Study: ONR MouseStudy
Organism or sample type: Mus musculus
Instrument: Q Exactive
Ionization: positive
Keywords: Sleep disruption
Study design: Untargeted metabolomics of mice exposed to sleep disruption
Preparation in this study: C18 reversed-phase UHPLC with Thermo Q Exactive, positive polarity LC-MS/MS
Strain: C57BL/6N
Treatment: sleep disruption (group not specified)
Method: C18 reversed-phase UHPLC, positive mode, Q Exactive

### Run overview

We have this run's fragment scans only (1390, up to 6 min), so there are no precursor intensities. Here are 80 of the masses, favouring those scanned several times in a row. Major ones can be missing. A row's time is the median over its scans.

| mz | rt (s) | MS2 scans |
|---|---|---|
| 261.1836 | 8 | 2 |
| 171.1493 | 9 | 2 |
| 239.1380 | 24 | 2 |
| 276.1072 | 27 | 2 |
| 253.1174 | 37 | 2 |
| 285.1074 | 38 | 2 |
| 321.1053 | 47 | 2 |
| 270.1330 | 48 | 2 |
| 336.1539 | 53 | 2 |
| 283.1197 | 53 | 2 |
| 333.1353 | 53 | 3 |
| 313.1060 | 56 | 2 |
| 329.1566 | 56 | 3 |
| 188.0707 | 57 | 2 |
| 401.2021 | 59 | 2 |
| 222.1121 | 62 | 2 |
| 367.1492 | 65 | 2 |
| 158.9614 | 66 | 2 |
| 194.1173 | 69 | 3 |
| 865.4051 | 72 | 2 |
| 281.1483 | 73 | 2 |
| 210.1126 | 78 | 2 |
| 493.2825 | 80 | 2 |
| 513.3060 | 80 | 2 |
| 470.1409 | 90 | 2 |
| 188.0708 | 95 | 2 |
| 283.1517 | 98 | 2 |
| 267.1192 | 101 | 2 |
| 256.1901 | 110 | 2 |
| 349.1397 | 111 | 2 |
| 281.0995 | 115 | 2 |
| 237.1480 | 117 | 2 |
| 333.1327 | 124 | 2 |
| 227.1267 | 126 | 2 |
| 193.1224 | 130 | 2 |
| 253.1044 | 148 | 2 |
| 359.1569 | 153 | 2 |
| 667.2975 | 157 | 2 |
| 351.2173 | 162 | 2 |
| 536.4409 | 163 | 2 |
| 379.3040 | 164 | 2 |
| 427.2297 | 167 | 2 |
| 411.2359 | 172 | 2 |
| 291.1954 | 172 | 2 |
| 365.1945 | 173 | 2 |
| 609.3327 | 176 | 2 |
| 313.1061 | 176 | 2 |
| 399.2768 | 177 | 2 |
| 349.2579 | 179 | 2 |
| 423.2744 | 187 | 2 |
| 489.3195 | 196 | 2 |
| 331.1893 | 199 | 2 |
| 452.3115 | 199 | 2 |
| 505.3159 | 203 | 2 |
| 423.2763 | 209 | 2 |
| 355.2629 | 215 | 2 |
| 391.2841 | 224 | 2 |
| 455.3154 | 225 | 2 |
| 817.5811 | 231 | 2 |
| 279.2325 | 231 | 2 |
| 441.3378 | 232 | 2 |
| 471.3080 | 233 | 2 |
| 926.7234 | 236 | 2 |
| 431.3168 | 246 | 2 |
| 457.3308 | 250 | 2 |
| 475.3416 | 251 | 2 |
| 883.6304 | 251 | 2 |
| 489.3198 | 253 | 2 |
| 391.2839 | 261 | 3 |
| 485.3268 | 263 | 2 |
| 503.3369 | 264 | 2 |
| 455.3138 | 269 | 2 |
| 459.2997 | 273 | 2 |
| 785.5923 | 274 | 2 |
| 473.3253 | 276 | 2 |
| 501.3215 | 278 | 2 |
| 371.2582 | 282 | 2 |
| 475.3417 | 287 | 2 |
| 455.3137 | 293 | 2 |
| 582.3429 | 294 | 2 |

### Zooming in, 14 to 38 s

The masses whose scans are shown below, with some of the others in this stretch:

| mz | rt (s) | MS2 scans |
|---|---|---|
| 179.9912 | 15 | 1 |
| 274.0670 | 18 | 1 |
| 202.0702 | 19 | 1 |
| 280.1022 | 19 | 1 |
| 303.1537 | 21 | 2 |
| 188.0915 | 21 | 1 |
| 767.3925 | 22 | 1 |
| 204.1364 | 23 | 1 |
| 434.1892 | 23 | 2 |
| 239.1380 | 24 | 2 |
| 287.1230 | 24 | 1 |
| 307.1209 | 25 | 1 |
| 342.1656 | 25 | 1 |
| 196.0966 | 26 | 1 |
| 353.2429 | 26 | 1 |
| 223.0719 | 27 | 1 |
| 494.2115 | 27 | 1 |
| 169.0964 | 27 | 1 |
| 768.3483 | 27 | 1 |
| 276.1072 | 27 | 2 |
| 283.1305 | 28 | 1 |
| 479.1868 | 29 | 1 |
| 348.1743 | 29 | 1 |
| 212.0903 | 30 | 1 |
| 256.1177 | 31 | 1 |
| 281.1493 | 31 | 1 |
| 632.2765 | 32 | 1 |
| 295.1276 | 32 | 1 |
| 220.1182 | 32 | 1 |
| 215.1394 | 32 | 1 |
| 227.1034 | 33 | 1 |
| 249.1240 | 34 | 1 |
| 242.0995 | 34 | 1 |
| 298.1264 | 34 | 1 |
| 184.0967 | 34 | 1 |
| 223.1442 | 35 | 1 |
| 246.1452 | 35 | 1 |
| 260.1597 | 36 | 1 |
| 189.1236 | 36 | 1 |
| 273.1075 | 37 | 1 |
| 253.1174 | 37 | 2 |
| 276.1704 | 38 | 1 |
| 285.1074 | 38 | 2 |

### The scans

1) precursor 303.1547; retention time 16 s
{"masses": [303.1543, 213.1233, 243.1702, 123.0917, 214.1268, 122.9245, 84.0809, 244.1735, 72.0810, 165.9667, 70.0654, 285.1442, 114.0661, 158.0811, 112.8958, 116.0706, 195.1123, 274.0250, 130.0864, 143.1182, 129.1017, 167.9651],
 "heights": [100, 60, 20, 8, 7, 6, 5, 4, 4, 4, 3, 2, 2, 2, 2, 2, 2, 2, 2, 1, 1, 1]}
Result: Best ion formula, uncertain: C13H23N2O6+. This scan alone may not settle the call.
Fragment ions: 70.0654: C4H8N+ | 72.0810: C4H10N+ | 84.0809: C5H10N+ | 123.0917: C7H11N2+ | 213.1233: C10H17N2O3+ | 303.1543: C13H23N2O6+ (precursor)

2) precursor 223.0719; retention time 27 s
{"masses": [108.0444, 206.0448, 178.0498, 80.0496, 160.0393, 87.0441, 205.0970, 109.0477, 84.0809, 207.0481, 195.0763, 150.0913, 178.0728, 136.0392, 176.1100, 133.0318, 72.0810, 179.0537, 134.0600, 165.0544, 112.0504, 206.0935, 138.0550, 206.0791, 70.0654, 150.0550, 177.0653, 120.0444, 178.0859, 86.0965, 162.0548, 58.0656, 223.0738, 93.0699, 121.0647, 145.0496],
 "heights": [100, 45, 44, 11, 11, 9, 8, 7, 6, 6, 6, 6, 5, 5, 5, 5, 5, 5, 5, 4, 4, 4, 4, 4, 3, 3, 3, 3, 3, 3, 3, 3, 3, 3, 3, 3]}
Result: Ion C10H11N2O4+, likely [M+H]+ of C10H10N2O4; structure open.
Fragment ions: 80.0496: C5H6N+ | 87.0441: C4H7O2+ | 108.0444: C6H6NO+ | 134.0600: C8H8NO+ | 136.0392: C7H6NO2+ | 160.0393: C9H6NO2+ | 165.0544: C9H9O3+ | 178.0498: C9H8NO3+ | 195.0763: C9H11N2O3+ | 206.0448: C10H8NO4+ | 223.0738: C10H11N2O4+ (precursor)

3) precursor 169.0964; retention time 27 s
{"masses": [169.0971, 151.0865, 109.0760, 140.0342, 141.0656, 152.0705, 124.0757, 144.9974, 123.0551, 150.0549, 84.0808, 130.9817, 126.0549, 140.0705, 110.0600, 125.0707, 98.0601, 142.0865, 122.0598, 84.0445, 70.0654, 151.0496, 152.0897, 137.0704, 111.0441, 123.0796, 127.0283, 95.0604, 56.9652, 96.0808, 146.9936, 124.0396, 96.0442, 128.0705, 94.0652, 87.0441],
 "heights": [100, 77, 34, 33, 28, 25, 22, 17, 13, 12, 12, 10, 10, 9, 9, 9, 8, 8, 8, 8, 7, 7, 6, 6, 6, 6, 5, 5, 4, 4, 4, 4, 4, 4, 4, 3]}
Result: Best ion formula, uncertain: C8H13N2O2+.
Fragment ions: 70.0654: C4H8N+ | 84.0445: C4H6NO+ | 84.0808: C5H10N+ | 87.0441: C4H7O2+ | 94.0652: C6H8N+ | 95.0604: C5H7N2+ | 96.0442: C5H6NO+ | 96.0808: C6H10N+ | 98.0601: C5H8NO+ | 109.0760: C6H9N2+ | 110.0600: C6H8NO+ | 111.0441: C6H7O2+ | 122.0598: C7H8NO+ | 123.0551: C6H7N2O+ | 124.0396: C6H6NO2+ | 124.0757: C7H10NO+ | 125.0707: C6H9N2O+ | 126.0549: C6H8NO2+ | 128.0705: C6H10NO2+ | 137.0704: C7H9N2O+ | 140.0705: C7H10NO2+ | 141.0656: C6H9N2O2+ | 142.0865: C7H12NO2+ | 151.0865: C8H11N2O+ | 152.0705: C8H10NO2+ | 169.0971: C8H13N2O2+ (precursor)

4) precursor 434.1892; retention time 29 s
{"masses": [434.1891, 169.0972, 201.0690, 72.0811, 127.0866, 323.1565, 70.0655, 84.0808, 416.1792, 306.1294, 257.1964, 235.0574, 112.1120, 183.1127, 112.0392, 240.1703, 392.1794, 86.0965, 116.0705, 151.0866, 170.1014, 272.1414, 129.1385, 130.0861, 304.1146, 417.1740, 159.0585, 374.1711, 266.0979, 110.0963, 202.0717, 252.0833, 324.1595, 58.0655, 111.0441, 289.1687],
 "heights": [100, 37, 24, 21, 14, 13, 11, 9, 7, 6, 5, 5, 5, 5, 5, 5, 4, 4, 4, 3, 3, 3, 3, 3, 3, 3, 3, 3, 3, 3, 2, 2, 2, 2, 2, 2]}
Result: Ion C17H32N5O4S2+, likely [M+H]+ of C17H31N5O4S2; structure open. Likely class: Carboxylic acids and derivatives.
Fragment ions: 58.0655: C3H8N+ | 70.0655: C4H8N+ | 72.0811: C4H10N+ | 84.0808: C5H10N+ | 86.0965: C5H12N+ | 110.0963: C7H12N+ | 111.0441: C6H7O2+ | 112.0392: C5H6NO2+ | 112.1120: C7H14N+ | 116.0705: C5H10NO2+ | 127.0866: C6H11N2O+ | 129.1385: C7H17N2+ | 130.0861: C6H12NO2+ | 151.0866: C8H11N2O+ | 159.0585: C6H11N2OS+ | 169.0972: C8H13N2O2+ | 183.1127: C9H15N2O2+ | 240.1703: C12H22N3O2+ | 257.1964: C12H25N4O2+ | 266.0979: C9H20N3O2S2+ | 272.1414: C12H22N3O2S+ | 289.1687: C12H25N4O2S+ | 304.1146: C12H22N3O2S2+ | 306.1294: C12H24N3O2S2+ | 323.1565: C12H27N4O2S2+ | 392.1794: C15H30N5O3S2+ | 416.1792: C17H30N5O3S2+ | 434.1891: C17H32N5O4S2+ (precursor)

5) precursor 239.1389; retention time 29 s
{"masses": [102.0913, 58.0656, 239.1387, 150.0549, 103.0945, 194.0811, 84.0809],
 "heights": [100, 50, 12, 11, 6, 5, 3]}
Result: Ion C12H19N2O3+, likely [M+H]+ of C12H18N2O3; structure open.
Structure candidates for C12H18N2O3 [M+H]+, most likely first: 1-(1,3-benzodioxol-5-ylamino)-3-(dimethylamino)propan-2-ol, CN(C)CC(O)CNc1ccc2c(c1)OCO2 18% | other 82%
Fragment ions: 58.0656: C3H8N+ | 102.0913: C5H12NO+ | 150.0549: C8H8NO2+ | 194.0811: C10H12NO3+ | 239.1387: C12H19N2O3+ (precursor)

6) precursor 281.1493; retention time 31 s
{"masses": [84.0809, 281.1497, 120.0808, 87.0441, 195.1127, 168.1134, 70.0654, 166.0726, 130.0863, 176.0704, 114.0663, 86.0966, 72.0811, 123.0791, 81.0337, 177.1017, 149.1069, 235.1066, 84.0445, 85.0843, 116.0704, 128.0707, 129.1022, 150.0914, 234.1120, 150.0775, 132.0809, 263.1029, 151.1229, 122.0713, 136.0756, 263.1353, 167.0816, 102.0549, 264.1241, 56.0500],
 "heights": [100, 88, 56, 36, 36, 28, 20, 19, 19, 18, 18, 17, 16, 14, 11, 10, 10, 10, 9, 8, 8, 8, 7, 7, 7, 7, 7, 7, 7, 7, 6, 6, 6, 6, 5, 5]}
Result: Ion C14H21N2O4+, likely [M+H]+ of C14H20N2O4; structure open.
Fragment ions: 56.0500: C3H6N+ | 70.0654: C4H8N+ | 72.0811: C4H10N+ | 81.0337: C5H5O+ | 84.0445: C4H6NO+ | 84.0809: C5H10N+ | 86.0966: C5H12N+ | 87.0441: C4H7O2+ | 102.0549: C4H8NO2+ | 116.0704: C5H10NO2+ | 120.0808: C8H10N+ | 128.0707: C6H10NO2+ | 129.1022: C6H13N2O+ | 130.0863: C6H12NO2+ | 132.0809: C9H10N+ | 136.0756: C8H10NO+ | 149.1069: C9H13N2+ | 150.0914: C9H12NO+ | 151.1229: C9H15N2+ | 167.0816: C8H11N2O2+ | 176.0704: C10H10NO2+ | 177.1017: C10H13N2O+ | 195.1127: C10H15N2O2+ | 234.1120: C13H16NO3+ | 235.1066: C12H15N2O3+ | 264.1241: C14H18NO4+ | 281.1497: C14H21N2O4+ (precursor)

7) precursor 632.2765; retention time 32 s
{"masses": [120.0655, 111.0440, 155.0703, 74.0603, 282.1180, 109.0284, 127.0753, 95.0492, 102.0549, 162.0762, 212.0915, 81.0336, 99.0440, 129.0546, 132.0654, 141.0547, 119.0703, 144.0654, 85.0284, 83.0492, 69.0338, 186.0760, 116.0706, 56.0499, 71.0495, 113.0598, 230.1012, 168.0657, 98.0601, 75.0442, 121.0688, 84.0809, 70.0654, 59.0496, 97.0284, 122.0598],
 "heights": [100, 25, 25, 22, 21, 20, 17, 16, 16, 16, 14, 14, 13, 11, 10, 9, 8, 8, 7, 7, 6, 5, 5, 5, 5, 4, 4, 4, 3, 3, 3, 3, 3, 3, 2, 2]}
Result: The ion is C25H46NO17+.
Fragment ions: 56.0499: C3H6N+ | 69.0338: C4H5O+ | 71.0495: C4H7O+ | 74.0603: C3H8NO+ | 81.0336: C5H5O+ | 83.0492: C5H7O+ | 85.0284: C4H5O2+ | 95.0492: C6H7O+ | 99.0440: C5H7O2+ | 102.0549: C4H8NO2+ | 109.0284: C6H5O2+ | 111.0440: C6H7O2+ | 113.0598: C6H9O2+ | 116.0706: C5H10NO2+ | 119.0703: C5H11O3+ | 120.0655: C4H10NO3+ | 127.0753: C7H11O2+ | 129.0546: C6H9O3+ | 132.0654: C5H10NO3+ | 141.0547: C7H9O3+ | 144.0654: C6H10NO3+ | 155.0703: C8H11O3+ | 162.0762: C6H12NO4+ | 186.0760: C8H12NO4+ | 212.0915: C10H14NO4+ | 230.1012: C10H16NO5+ | 282.1180: C10H20NO8+

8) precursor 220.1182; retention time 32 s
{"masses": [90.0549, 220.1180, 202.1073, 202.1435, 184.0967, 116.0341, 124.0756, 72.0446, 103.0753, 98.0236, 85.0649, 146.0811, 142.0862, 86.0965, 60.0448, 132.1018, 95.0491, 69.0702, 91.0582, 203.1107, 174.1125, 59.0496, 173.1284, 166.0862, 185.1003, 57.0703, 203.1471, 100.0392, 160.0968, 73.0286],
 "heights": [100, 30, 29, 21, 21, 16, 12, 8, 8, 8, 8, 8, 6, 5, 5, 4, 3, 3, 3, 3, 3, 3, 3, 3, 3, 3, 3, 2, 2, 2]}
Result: pantothenic acid, C9H17NO5, [M+H]+, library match (level 2). SMILES C(CC(=O)O)NC(=O)C(O)C(C)(C)CO.
Fragment ions: 57.0703: C4H9+ | 59.0496: C3H7O+ | 69.0702: C5H9+ | 72.0446: C3H6NO+ | 73.0286: C3H5O2+ | 85.0649: C5H9O+ | 86.0965: C5H12N+ | 90.0549: C3H8NO2+ | 95.0491: C6H7O+ | 98.0236: C4H4NO2+ | 100.0392: C4H6NO2+ | 103.0753: C5H11O2+ (*C(O)C(C)(C)CO) | 116.0341: C4H6NO3+ (*C(=O)NCCC(=O)O) | 124.0756: C7H10NO+ | 142.0862: C7H12NO2+ | 160.0968: C7H14NO3+ (*CNC(=O)C(O)C(C)(C)CO) | 166.0862: C9H12NO2+ | 174.1125: C8H16NO3+ | 184.0967: C9H14NO3+ | 202.1073: C9H16NO4+ | 220.1180: C9H18NO5+ (precursor)

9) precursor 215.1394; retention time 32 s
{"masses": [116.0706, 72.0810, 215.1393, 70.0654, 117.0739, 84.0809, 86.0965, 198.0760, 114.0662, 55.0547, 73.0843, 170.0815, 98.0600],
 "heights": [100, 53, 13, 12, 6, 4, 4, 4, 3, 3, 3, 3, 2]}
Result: Neutral formula C10H18N2O3 ([M+H]+); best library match Valylproline, SMILES CC(C)C(N)C(=O)N1CCCC1C(=O)O.
Fragment ions: 55.0547: C4H7+ | 70.0654: C4H8N+ pyrrolinium (proline/pyrrolidine immonium) | 72.0810: C4H10N+ valine immonium | 84.0809: C5H10N+ | 86.0965: C5H12N+ | 116.0706: C5H10NO2+ (*N1CCCC1C(=O)O) | 170.0815: C8H12NO3+ | 215.1393: C10H19N2O3+ (precursor)

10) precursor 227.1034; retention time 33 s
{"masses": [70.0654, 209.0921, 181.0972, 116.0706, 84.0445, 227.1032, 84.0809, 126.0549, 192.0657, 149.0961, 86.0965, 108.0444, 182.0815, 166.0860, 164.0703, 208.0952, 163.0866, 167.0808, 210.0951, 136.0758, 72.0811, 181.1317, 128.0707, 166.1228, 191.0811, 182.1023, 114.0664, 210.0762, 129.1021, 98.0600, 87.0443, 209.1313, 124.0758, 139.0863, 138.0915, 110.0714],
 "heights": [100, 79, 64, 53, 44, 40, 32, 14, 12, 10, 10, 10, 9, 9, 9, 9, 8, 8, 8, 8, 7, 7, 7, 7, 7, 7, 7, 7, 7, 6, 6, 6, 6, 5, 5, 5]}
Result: C10H14N2O4, [M+H]+: PyroGlu-Pro or an isomer (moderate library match). O=C1CCC(C(=O)N2CCCC2C(=O)O)N1.
Fragment ions: 70.0654: C4H8N+ | 72.0811: C4H10N+ | 84.0445: C4H6NO+ | 84.0809: C5H10N+ | 86.0965: C5H12N+ | 98.0600: C5H8NO+ | 116.0706: C5H10NO2+ | 128.0707: C6H10NO2+ | 181.0972: C9H13N2O2+ | 209.0921: C10H13N2O3+ | 227.1032: C10H15N2O4+ (precursor)

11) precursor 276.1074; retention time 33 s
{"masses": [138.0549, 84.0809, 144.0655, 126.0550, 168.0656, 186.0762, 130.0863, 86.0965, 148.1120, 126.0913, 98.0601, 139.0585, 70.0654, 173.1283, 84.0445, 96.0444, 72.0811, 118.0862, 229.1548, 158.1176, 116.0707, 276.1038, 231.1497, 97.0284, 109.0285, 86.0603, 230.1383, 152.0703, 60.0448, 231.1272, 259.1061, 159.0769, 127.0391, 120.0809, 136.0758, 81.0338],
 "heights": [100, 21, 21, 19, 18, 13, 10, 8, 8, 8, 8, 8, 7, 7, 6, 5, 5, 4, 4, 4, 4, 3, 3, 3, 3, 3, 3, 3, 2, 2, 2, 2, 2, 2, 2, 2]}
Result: The ion is C11H18NO7+.
Structure candidates, most likely first: N-Acetylmuramic Acid, CC(=O)NC1C(O)OC(CO)C(O)C1OC(C)C(=O)O as [M+H-H2O]+ 28% | CC(O)=NC1C2OCC(O2)C(O)C1OC(C)C(=O)O as [M+H]+ 25% | C=CC(=O)N(C(C)=O)C1C(O)OC(CO)C(O)C1O as [M+H]+ 23% | other 24%
Fragment ions: 70.0654: C4H8N+ | 72.0811: C4H10N+ | 84.0445: C4H6NO+ | 84.0809: C5H10N+ | 86.0965: C5H12N+ | 96.0444: C5H6NO+ | 98.0601: C5H8NO+ | 118.0862: C5H12NO2+ | 126.0550: C6H8NO2+ | 126.0913: C7H12NO+ | 130.0863: C6H12NO2+ | 138.0549: C7H8NO2+ | 144.0655: C6H10NO3+ | 168.0656: C8H10NO3+ | 186.0762: C8H12NO4+

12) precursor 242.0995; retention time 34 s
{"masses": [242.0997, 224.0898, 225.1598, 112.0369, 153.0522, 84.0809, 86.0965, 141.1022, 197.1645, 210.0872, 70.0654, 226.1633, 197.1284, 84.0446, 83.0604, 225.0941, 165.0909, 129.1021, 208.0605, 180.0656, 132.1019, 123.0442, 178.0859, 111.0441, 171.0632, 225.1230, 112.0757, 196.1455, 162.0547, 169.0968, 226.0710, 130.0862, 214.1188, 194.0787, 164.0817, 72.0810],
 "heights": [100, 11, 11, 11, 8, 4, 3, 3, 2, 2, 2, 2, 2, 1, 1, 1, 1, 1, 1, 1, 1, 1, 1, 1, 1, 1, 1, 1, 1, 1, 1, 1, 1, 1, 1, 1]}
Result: Comes out with scan 8, and together they fit one molecule, C9H17NO5, as [M+H]+ there and [M+Na]+ here. So this ion is probably C9H17NNaO5+.
Structure candidates for C9H17NO5 [M+Na]+, most likely first: pantothenic acid, CC(C)(CO)C(O)C(=O)NCCC(=O)O 27% | other 73%
Fragment ions: 70.0654: C4H8N+ | 72.0810: C4H10N+ | 84.0446: C4H6NO+ | 84.0809: C5H10N+ | 86.0965: C5H12N+ | 111.0441: C6H7O2+ | 112.0369: C3H7NNaO2+ | 112.0757: C6H10NO+ | 123.0442: C7H7O2+ | 130.0862: C6H12NO2+ | 132.1019: C6H14NO2+ | 153.0522: C6H10NaO3+ | 171.0632: C6H12NaO4+ | 194.0787: C8H13NNaO3+ | 224.0898: C9H15NNaO4+ | 242.0997: C9H17NNaO5+ (precursor)

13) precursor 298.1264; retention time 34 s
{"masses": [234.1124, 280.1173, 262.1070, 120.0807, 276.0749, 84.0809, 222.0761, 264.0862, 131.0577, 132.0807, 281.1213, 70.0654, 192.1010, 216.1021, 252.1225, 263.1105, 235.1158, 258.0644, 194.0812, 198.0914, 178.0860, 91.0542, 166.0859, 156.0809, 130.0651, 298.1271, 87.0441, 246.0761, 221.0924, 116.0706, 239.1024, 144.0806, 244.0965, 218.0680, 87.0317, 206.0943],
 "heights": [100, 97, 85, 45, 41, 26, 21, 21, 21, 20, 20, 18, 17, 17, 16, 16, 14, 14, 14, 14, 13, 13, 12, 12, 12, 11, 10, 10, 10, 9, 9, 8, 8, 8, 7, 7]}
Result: Ion C14H20NO6+, likely [M+H]+ of C14H19NO6; structure open. Likely class: Carboxylic acids and derivatives.
Structure candidates for C14H19NO6 [M+H]+, most likely first: O=C(O)C(Cc1ccccc1)NCC1(O)OCC(O)C1O 24% | O=C(O)C(Cc1ccccc1)NCC(=O)C(O)C(O)CO 19% | other 57%
Fragment ions: 70.0654: C4H8N+ | 84.0809: C5H10N+ | 87.0441: C4H7O2+ | 91.0542: C7H7+ | 116.0706: C5H10NO2+ | 120.0807: C8H10N+ | 130.0651: C9H8N+ | 132.0807: C9H10N+ | 144.0806: C10H10N+ | 156.0809: C11H10N+ | 166.0859: C9H12NO2+ | 178.0860: C10H12NO2+ | 192.1010: C11H14NO2+ | 194.0812: C10H12NO3+ | 198.0914: C13H12NO+ | 216.1021: C13H14NO2+ | 222.0761: C11H12NO4+ | 234.1124: C13H16NO3+ | 244.0965: C14H14NO3+ | 246.0761: C13H12NO4+ | 252.1225: C13H18NO4+ | 262.1070: C14H16NO4+ | 264.0862: C13H14NO5+ | 280.1173: C14H18NO5+ | 298.1271: C14H20NO6+ (precursor)

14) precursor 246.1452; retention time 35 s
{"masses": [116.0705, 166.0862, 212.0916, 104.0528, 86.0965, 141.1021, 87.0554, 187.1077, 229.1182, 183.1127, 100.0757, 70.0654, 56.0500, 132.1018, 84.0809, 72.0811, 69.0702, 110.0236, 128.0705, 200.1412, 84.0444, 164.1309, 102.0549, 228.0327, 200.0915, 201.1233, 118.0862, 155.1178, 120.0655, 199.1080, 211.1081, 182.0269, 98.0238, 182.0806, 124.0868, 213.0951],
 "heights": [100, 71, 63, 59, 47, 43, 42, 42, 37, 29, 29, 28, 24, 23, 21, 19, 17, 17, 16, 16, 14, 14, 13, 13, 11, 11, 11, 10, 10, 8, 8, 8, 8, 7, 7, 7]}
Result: Ion C10H20N3O4+, likely [M+H]+ of C10H19N3O4; structure open. Likely class: Carboxylic acids and derivatives.
Structure candidates for C10H19N3O4 [M+H]+, most likely first: Asparaginyl-Isoleucine, CCC(C)C(NC(=O)C(N)CC(N)=O)C(=O)O 7% | Asn-Leu, CC(C)CC(NC(=O)C(N)CC(N)=O)C(=O)O 5% | other 88%
Fragment ions: 56.0500: C3H6N+ | 69.0702: C5H9+ | 70.0654: C4H8N+ | 72.0811: C4H10N+ | 84.0444: C4H6NO+ | 84.0809: C5H10N+ | 86.0965: C5H12N+ | 87.0554: C3H7N2O+ | 98.0238: C4H4NO2+ | 100.0757: C5H10NO+ | 102.0549: C4H8NO2+ | 110.0236: C5H4NO2+ | 116.0705: C5H10NO2+ | 118.0862: C5H12NO2+ | 120.0655: C4H10NO3+ | 124.0868: C6H10N3+ | 128.0705: C6H10NO2+ | 132.1018: C6H14NO2+ | 141.1021: C7H13N2O+ | 155.1178: C8H15N2O+ | 166.0862: C9H12NO2+ | 182.0806: C9H12NO3+ | 183.1127: C9H15N2O2+ | 187.1077: C8H15N2O3+ | 199.1080: C9H15N2O3+ | 200.0915: C9H14NO4+ | 201.1233: C9H17N2O3+ | 211.1081: C10H15N2O3+ | 229.1182: C10H17N2O4+

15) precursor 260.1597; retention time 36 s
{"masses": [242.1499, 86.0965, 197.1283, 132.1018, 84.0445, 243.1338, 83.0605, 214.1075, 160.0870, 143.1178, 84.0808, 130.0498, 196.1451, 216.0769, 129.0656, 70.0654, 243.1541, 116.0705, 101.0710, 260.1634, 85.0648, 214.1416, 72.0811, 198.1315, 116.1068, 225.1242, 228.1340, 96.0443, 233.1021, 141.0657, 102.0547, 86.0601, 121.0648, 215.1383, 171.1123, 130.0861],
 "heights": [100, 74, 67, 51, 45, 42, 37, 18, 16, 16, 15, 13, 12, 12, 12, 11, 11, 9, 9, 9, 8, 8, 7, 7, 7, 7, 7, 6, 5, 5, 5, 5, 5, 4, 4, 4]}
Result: Ion C11H22N3O4+, likely [M+H]+ of C11H21N3O4; structure open. Likely class: Carboxylic acids and derivatives.
Structure candidates for C11H21N3O4 [M+H]+, most likely first: Gln-Ile, CCC(C)C(NC(=O)C(N)CCC(N)=O)C(=O)O 10% | Gln-Leu, CC(C)CC(NC(=O)C(N)CCC(N)=O)C(=O)O 6% | other 84%
Fragment ions: 70.0654: C4H8N+ | 72.0811: C4H10N+ | 83.0605: C4H7N2+ | 84.0445: C4H6NO+ | 84.0808: C5H10N+ | 86.0601: C4H8NO+ | 86.0965: C5H12N+ | 96.0443: C5H6NO+ | 101.0710: C4H9N2O+ | 102.0547: C4H8NO2+ | 116.0705: C5H10NO2+ | 116.1068: C6H14NO+ | 121.0648: C8H9O+ | 129.0656: C5H9N2O2+ | 130.0498: C5H8NO3+ | 130.0861: C6H12NO2+ | 132.1018: C6H14NO2+ | 141.0657: C6H9N2O2+ | 143.1178: C7H15N2O+ | 160.0870: C9H10N3+ | 171.1123: C8H15N2O2+ | 196.1451: C10H18N3O+ | 197.1283: C10H17N2O2+ | 214.1075: C10H16NO4+ | 215.1383: C10H19N2O3+ | 225.1242: C11H17N2O3+ | 228.1340: C10H18N3O3+ | 242.1499: C11H20N3O3+ | 243.1338: C11H19N2O4+ | 260.1634: C11H22N3O4+ (precursor)

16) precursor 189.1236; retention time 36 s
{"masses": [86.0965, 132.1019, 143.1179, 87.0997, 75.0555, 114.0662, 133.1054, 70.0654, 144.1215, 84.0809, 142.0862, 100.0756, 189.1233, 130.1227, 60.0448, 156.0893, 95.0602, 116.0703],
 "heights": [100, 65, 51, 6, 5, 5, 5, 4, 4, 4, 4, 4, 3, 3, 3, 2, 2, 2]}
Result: Ion C8H17N2O3+, likely [M+H]+ of C8H16N2O3; structure open. Likely class: Carboxylic acids and derivatives.
Structure candidates for C8H16N2O3 [M+H]+, most likely first: Gly-Ile, CCC(C)C(NC(=O)CN)C(=O)O 15% | Gly-Leu, CC(C)CC(NC(=O)CN)C(=O)O 12% | other 73%
Fragment ions: 70.0654: C4H8N+ | 75.0555: C2H7N2O+ | 84.0809: C5H10N+ | 86.0965: C5H12N+ | 132.1019: C6H14NO2+ | 143.1179: C7H15N2O+ | 189.1233: C8H17N2O3+ (precursor)

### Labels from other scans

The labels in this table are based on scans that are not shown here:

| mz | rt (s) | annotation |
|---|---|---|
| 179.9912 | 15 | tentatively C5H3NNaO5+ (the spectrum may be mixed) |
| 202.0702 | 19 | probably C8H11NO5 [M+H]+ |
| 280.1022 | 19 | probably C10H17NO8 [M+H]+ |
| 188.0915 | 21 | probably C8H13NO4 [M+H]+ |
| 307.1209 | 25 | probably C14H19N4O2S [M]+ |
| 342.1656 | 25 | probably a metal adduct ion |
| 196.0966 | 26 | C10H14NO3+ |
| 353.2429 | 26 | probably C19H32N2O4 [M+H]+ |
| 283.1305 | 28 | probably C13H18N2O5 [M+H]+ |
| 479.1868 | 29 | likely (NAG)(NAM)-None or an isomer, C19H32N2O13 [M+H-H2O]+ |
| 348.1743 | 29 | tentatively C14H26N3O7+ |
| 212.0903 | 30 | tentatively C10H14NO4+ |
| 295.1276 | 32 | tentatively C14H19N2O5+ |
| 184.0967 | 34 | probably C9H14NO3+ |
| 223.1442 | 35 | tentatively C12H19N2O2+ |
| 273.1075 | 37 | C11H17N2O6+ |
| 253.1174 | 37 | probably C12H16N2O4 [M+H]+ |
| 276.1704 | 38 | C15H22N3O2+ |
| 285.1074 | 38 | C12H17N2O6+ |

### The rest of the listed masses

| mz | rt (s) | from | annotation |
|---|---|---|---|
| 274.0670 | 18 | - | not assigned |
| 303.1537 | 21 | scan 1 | tentatively C13H23N2O6+ |
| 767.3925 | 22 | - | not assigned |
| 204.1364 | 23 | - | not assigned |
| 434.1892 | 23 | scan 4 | probably C17H31N5O4S2 [M+H]+ |
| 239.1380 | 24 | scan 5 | probably C12H18N2O3 [M+H]+ |
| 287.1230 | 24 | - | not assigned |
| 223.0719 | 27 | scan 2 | probably C10H10N2O4 [M+H]+ |
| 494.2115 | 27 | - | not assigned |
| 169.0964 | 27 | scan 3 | tentatively C8H13N2O2+ |
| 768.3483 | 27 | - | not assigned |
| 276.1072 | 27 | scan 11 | C11H18NO7+ |
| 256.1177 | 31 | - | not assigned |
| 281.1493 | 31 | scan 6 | probably C14H20N2O4 [M+H]+ |
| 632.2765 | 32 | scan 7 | C25H46NO17+ |
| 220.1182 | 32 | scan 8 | putatively pantothenic acid, C9H17NO5 [M+H]+ |
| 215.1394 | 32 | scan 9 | putatively Valylproline, C10H18N2O3 [M+H]+ |
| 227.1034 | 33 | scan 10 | tentatively PyroGlu-Pro or an isomer, C10H14N2O4 [M+H]+ |
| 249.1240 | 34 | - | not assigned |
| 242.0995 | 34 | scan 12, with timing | probably [M+Na]+ of the molecule that gives 220.1182 (putatively pantothenic acid) |
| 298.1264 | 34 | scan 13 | probably C14H19NO6 [M+H]+ |
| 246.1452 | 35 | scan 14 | probably C10H19N3O4 [M+H]+ |
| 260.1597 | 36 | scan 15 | probably C11H21N3O4 [M+H]+ |
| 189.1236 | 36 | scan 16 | probably C8H16N2O3 [M+H]+ |

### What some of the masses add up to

- At 32 s, 2 masses probably come from one molecule, putatively pantothenic acid (C9H17NO5): 220.1182 [M+H]+ and 242.0995 [M+Na]+.